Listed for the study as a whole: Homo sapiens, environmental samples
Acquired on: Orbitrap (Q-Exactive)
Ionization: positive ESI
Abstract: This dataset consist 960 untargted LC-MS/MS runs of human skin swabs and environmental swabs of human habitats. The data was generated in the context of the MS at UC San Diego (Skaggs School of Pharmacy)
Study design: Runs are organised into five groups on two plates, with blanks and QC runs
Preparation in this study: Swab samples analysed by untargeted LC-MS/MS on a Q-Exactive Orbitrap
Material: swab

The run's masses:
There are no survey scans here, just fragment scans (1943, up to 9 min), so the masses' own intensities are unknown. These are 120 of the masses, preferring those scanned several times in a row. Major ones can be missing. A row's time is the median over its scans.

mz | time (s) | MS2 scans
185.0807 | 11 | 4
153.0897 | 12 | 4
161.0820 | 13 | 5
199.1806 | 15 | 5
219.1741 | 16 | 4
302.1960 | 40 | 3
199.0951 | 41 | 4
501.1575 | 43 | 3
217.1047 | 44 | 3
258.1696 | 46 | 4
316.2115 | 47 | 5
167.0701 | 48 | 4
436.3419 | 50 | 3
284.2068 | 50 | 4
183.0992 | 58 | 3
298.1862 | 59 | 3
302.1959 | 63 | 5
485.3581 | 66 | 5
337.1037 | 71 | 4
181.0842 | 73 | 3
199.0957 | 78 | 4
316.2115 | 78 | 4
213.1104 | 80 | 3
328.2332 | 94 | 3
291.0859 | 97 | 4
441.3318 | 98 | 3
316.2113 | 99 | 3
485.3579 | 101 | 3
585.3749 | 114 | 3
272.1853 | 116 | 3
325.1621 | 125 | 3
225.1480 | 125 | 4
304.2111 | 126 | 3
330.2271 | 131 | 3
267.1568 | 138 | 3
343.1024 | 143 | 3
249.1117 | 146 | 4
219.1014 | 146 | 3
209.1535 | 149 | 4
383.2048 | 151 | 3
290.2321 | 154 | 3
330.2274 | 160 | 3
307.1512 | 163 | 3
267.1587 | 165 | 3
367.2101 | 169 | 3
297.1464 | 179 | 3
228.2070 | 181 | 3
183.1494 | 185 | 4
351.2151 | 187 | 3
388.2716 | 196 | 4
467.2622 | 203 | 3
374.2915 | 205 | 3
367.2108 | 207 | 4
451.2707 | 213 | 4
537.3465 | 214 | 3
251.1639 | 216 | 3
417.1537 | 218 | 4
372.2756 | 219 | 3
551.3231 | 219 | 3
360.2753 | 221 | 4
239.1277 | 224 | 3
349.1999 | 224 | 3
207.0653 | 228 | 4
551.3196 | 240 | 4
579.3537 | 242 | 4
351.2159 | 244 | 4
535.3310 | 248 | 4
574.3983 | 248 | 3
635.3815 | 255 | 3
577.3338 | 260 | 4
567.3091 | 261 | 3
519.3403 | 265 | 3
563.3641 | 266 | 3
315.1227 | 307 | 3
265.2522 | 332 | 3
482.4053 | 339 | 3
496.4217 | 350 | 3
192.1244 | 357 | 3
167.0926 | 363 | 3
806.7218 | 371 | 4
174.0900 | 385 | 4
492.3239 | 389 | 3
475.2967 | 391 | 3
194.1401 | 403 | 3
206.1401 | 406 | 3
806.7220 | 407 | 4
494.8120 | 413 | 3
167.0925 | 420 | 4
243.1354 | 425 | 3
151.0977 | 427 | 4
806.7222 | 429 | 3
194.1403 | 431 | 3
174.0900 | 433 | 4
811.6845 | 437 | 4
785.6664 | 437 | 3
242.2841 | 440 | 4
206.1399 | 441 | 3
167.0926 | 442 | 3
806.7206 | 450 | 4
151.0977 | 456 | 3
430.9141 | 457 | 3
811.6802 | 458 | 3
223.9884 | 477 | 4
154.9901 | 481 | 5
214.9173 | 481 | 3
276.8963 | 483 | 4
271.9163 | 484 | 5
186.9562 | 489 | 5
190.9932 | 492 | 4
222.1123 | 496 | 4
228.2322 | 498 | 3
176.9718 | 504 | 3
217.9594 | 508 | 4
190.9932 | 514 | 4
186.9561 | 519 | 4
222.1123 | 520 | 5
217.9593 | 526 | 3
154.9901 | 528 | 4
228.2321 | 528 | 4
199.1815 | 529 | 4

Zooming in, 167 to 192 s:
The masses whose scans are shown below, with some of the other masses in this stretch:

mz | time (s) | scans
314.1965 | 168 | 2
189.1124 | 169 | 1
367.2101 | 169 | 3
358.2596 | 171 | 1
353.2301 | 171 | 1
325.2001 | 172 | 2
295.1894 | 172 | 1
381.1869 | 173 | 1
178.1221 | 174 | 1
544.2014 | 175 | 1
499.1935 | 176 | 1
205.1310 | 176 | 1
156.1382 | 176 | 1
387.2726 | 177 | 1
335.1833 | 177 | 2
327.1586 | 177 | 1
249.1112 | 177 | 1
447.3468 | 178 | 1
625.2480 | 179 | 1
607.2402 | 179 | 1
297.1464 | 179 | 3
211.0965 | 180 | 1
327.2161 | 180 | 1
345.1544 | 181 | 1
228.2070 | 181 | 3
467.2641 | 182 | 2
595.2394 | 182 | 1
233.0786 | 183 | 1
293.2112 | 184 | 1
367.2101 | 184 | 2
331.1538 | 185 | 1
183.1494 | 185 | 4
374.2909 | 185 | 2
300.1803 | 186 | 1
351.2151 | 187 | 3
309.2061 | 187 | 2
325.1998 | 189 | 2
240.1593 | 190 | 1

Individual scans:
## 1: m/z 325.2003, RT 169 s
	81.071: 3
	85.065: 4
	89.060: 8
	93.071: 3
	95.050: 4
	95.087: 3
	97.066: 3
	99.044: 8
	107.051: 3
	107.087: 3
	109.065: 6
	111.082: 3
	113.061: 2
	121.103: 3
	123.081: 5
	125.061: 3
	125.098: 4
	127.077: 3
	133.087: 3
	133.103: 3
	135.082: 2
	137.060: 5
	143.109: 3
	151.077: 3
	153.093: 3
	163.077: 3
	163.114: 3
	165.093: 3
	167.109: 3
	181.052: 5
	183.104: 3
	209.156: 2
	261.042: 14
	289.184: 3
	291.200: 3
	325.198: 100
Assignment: Low-mass fragments fit 123.081 C8H11O+, 109.065 C7H9O+, 99.044 C5H7O2+, 95.050 C6H7O+, 89.060 C4H9O2+. Possible markers: 89.060 (polyethylene glycol unit). Formula: undetermined. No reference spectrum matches.

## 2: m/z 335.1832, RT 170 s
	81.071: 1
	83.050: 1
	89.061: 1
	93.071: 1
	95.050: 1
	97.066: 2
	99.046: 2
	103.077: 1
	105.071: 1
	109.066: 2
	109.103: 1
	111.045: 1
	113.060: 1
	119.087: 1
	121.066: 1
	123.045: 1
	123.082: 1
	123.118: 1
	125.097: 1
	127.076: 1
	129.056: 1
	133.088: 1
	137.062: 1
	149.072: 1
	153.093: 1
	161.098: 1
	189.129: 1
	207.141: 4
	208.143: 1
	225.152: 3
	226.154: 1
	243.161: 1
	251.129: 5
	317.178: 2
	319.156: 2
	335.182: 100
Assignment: Best ion formula, uncertain: C17H28NaO5+. This scan alone may not settle the call.

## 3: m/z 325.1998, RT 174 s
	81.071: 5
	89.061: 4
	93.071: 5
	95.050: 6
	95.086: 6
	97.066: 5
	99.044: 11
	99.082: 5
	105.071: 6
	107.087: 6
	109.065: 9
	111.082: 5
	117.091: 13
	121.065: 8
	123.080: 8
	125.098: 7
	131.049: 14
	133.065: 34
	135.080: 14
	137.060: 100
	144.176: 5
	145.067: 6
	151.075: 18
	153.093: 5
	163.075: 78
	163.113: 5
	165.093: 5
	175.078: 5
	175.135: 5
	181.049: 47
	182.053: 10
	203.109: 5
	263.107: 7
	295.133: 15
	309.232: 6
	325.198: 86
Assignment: Low-mass fragments fit 123.080 C8H11O+, 121.065 C8H9O+, 117.091 C6H13O2+, 109.065 C7H9O+, 99.044 C5H7O2+. Ranked ion formulas (unconfirmed): C18H29O5+ 0.47. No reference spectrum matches.

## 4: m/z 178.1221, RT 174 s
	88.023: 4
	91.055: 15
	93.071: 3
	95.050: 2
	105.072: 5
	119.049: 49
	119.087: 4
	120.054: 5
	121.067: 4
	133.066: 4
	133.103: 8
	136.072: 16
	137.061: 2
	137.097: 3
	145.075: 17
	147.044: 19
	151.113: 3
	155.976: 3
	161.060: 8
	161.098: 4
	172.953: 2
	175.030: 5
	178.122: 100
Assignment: Neutral losses: C3H9N to 119.049. Ion formula C11H16NO+; adduct and structure open.

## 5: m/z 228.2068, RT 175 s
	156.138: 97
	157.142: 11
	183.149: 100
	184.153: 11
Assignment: Neutral losses: C2H7N to 183.149. Best ion formula, uncertain: C12H26N3O+. This scan alone may not settle the call.

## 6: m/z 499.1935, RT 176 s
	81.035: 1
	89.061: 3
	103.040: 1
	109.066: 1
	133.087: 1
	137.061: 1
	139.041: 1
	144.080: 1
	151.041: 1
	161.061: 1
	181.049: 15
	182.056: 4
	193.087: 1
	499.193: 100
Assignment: Ion C25H32NaO9+, likely [M+Na]+ of C25H32O9; structure open. This ion alone may not settle the call.

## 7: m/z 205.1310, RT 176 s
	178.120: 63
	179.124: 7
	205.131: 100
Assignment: Ion formula C10H18N2NaO+; adduct and structure open.

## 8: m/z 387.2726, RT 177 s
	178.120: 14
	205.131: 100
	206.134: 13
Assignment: Ion formula C20H36N4NaO2+; adduct and structure open.

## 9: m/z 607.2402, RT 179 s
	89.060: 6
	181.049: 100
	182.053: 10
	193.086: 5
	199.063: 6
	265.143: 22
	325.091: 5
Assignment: Best ion formula, uncertain: C30H39O13+. This ion alone may not settle the call.

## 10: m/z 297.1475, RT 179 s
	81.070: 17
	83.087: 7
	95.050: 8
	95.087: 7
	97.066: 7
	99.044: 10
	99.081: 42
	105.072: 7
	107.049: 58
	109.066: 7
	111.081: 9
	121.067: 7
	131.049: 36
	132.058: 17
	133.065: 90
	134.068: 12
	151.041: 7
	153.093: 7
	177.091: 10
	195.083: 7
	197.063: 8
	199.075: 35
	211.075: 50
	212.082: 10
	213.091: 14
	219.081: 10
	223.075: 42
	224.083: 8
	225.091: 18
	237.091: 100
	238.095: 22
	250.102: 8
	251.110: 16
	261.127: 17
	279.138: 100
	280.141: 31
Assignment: Neutral losses: H2O to 279.138, 2 H2O to 261.127. Low-mass fragments fit 111.081 C7H11O+, 107.049 C7H7O+, 99.081 C6H11O+, 99.044 C5H7O2+, 81.070 C6H9+. Ranked ion formulas (unconfirmed): C19H21O3+ 0.83; C11H25N2O5S+ 0.09. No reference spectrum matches.

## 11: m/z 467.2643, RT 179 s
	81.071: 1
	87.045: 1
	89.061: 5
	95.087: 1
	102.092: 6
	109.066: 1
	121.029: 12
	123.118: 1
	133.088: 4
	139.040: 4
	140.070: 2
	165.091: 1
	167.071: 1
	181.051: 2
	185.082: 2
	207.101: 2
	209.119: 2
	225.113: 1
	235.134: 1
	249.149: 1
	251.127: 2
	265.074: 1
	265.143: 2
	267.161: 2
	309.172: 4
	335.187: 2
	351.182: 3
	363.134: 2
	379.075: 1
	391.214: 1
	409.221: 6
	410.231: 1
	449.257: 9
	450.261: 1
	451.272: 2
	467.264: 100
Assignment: Low-mass fragments fit 102.092 C5H12NO+. Formula: undetermined. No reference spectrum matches.

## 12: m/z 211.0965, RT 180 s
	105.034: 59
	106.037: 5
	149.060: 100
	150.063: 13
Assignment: [M+H]+ of C11H14O4, probably 2-(2-Hydroxyethoxy)ethyl benzoate, O=C(OCCOCCO)c1ccccc1. Class: Benzene and substituted derivatives.
Ranked candidates for C11H14O4 [M+H]+: 76% 2-(2-Hydroxyethoxy)ethyl benzoate, O=C(OCCOCCO)c1ccccc1; 24% not listed

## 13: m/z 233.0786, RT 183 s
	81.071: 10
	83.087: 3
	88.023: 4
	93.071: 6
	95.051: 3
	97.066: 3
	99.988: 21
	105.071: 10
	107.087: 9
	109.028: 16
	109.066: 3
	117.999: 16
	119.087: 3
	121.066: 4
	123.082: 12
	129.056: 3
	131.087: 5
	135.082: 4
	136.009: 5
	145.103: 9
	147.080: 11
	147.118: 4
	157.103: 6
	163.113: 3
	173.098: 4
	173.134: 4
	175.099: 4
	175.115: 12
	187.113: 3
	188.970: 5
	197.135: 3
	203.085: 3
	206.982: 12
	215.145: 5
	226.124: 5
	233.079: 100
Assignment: Appears at about the same time as scan 12, and together they fit one molecule, C11H14O4, as [M+H]+ there and [M+Na]+ here. The ion is then C11H14NaO4+.

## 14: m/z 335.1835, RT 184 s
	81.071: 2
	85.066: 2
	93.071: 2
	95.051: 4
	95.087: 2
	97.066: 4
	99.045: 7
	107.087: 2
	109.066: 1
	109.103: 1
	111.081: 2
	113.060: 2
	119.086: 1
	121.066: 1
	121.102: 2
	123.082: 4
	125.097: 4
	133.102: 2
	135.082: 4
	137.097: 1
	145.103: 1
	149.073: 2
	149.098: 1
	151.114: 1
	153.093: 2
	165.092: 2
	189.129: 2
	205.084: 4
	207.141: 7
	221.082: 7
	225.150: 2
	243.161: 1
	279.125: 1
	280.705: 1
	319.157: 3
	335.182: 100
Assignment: Ion C17H28NaO5+, likely [M+Na]+ of C17H28O5; structure open.

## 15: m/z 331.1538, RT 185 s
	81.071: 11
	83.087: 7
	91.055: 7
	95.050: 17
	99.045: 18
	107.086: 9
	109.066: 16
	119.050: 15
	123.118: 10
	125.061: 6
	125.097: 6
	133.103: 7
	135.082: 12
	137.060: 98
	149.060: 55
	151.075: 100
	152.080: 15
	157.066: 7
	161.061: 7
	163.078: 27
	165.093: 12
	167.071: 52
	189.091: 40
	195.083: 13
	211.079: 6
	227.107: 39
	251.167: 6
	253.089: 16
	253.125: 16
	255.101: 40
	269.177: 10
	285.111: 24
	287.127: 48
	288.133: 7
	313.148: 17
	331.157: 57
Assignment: Low-mass fragments fit 125.061 C7H9O2+, 123.118 C9H15+, 107.086 C8H11+. Formula: undetermined. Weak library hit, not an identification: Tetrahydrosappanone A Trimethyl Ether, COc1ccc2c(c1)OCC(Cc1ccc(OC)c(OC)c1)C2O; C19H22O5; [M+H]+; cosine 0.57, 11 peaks.

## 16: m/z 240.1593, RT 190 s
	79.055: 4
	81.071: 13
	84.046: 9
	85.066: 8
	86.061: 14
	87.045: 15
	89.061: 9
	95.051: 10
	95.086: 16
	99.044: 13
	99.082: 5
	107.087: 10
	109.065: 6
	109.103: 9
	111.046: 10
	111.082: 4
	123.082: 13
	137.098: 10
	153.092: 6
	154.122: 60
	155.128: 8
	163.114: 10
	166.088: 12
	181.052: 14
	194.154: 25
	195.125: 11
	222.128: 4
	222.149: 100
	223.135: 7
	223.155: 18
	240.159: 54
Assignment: Neutral losses: H2O to 222.149, CH2O2 to 194.154. Ion C13H22NO3+, likely [M+H]+ of C13H21NO3; structure open.

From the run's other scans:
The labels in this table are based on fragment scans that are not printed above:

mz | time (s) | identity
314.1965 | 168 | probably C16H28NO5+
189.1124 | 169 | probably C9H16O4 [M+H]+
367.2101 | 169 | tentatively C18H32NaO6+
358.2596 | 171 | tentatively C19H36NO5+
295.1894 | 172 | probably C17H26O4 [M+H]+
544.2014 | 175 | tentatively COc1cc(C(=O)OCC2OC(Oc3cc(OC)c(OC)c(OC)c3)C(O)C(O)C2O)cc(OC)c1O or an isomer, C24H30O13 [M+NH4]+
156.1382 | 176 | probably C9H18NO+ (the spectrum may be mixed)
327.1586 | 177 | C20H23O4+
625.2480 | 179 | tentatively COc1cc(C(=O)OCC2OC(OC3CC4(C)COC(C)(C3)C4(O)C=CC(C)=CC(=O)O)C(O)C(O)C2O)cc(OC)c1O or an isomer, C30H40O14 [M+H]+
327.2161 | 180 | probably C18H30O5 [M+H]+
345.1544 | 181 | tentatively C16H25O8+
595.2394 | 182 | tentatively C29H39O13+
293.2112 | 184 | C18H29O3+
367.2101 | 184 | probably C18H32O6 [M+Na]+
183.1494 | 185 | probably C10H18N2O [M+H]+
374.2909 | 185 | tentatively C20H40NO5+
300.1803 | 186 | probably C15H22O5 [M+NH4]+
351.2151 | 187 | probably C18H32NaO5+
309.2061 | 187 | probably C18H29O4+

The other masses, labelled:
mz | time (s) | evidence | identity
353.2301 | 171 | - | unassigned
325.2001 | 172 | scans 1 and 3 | unassigned
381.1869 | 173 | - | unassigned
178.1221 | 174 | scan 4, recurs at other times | probably C11H16NO+ (perhaps background, or a peak's tail)
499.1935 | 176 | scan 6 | probably C25H32O9 [M+Na]+
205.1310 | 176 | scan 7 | C10H18N2NaO+
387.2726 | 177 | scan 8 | C20H36N4NaO2+
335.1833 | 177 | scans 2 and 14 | probably C17H28O5 [M+Na]+
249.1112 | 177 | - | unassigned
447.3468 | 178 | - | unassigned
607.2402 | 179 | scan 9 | tentatively C30H39O13+
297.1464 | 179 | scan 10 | unassigned
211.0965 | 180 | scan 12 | likely 2-(2-Hydroxyethoxy)ethyl benzoate, C11H14O4 [M+H]+, usually a lab contaminant
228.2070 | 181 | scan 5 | tentatively C12H26N3O+
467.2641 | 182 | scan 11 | unassigned
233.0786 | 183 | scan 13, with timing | probably [M+Na]+ of the molecule that gives 211.0965 (likely 2-(2-Hydroxyethoxy)ethyl benzoate), usually a lab contaminant
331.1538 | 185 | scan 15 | unassigned
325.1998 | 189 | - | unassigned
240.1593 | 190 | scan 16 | probably C13H21NO3 [M+H]+

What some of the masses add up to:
- At 180 s, 2 masses probably come from one molecule, likely 2-(2-Hydroxyethoxy)ethyl benzoate (C11H14O4), usually a lab contaminant: 211.0965 [M+H]+ and 233.0786 [M+Na]+.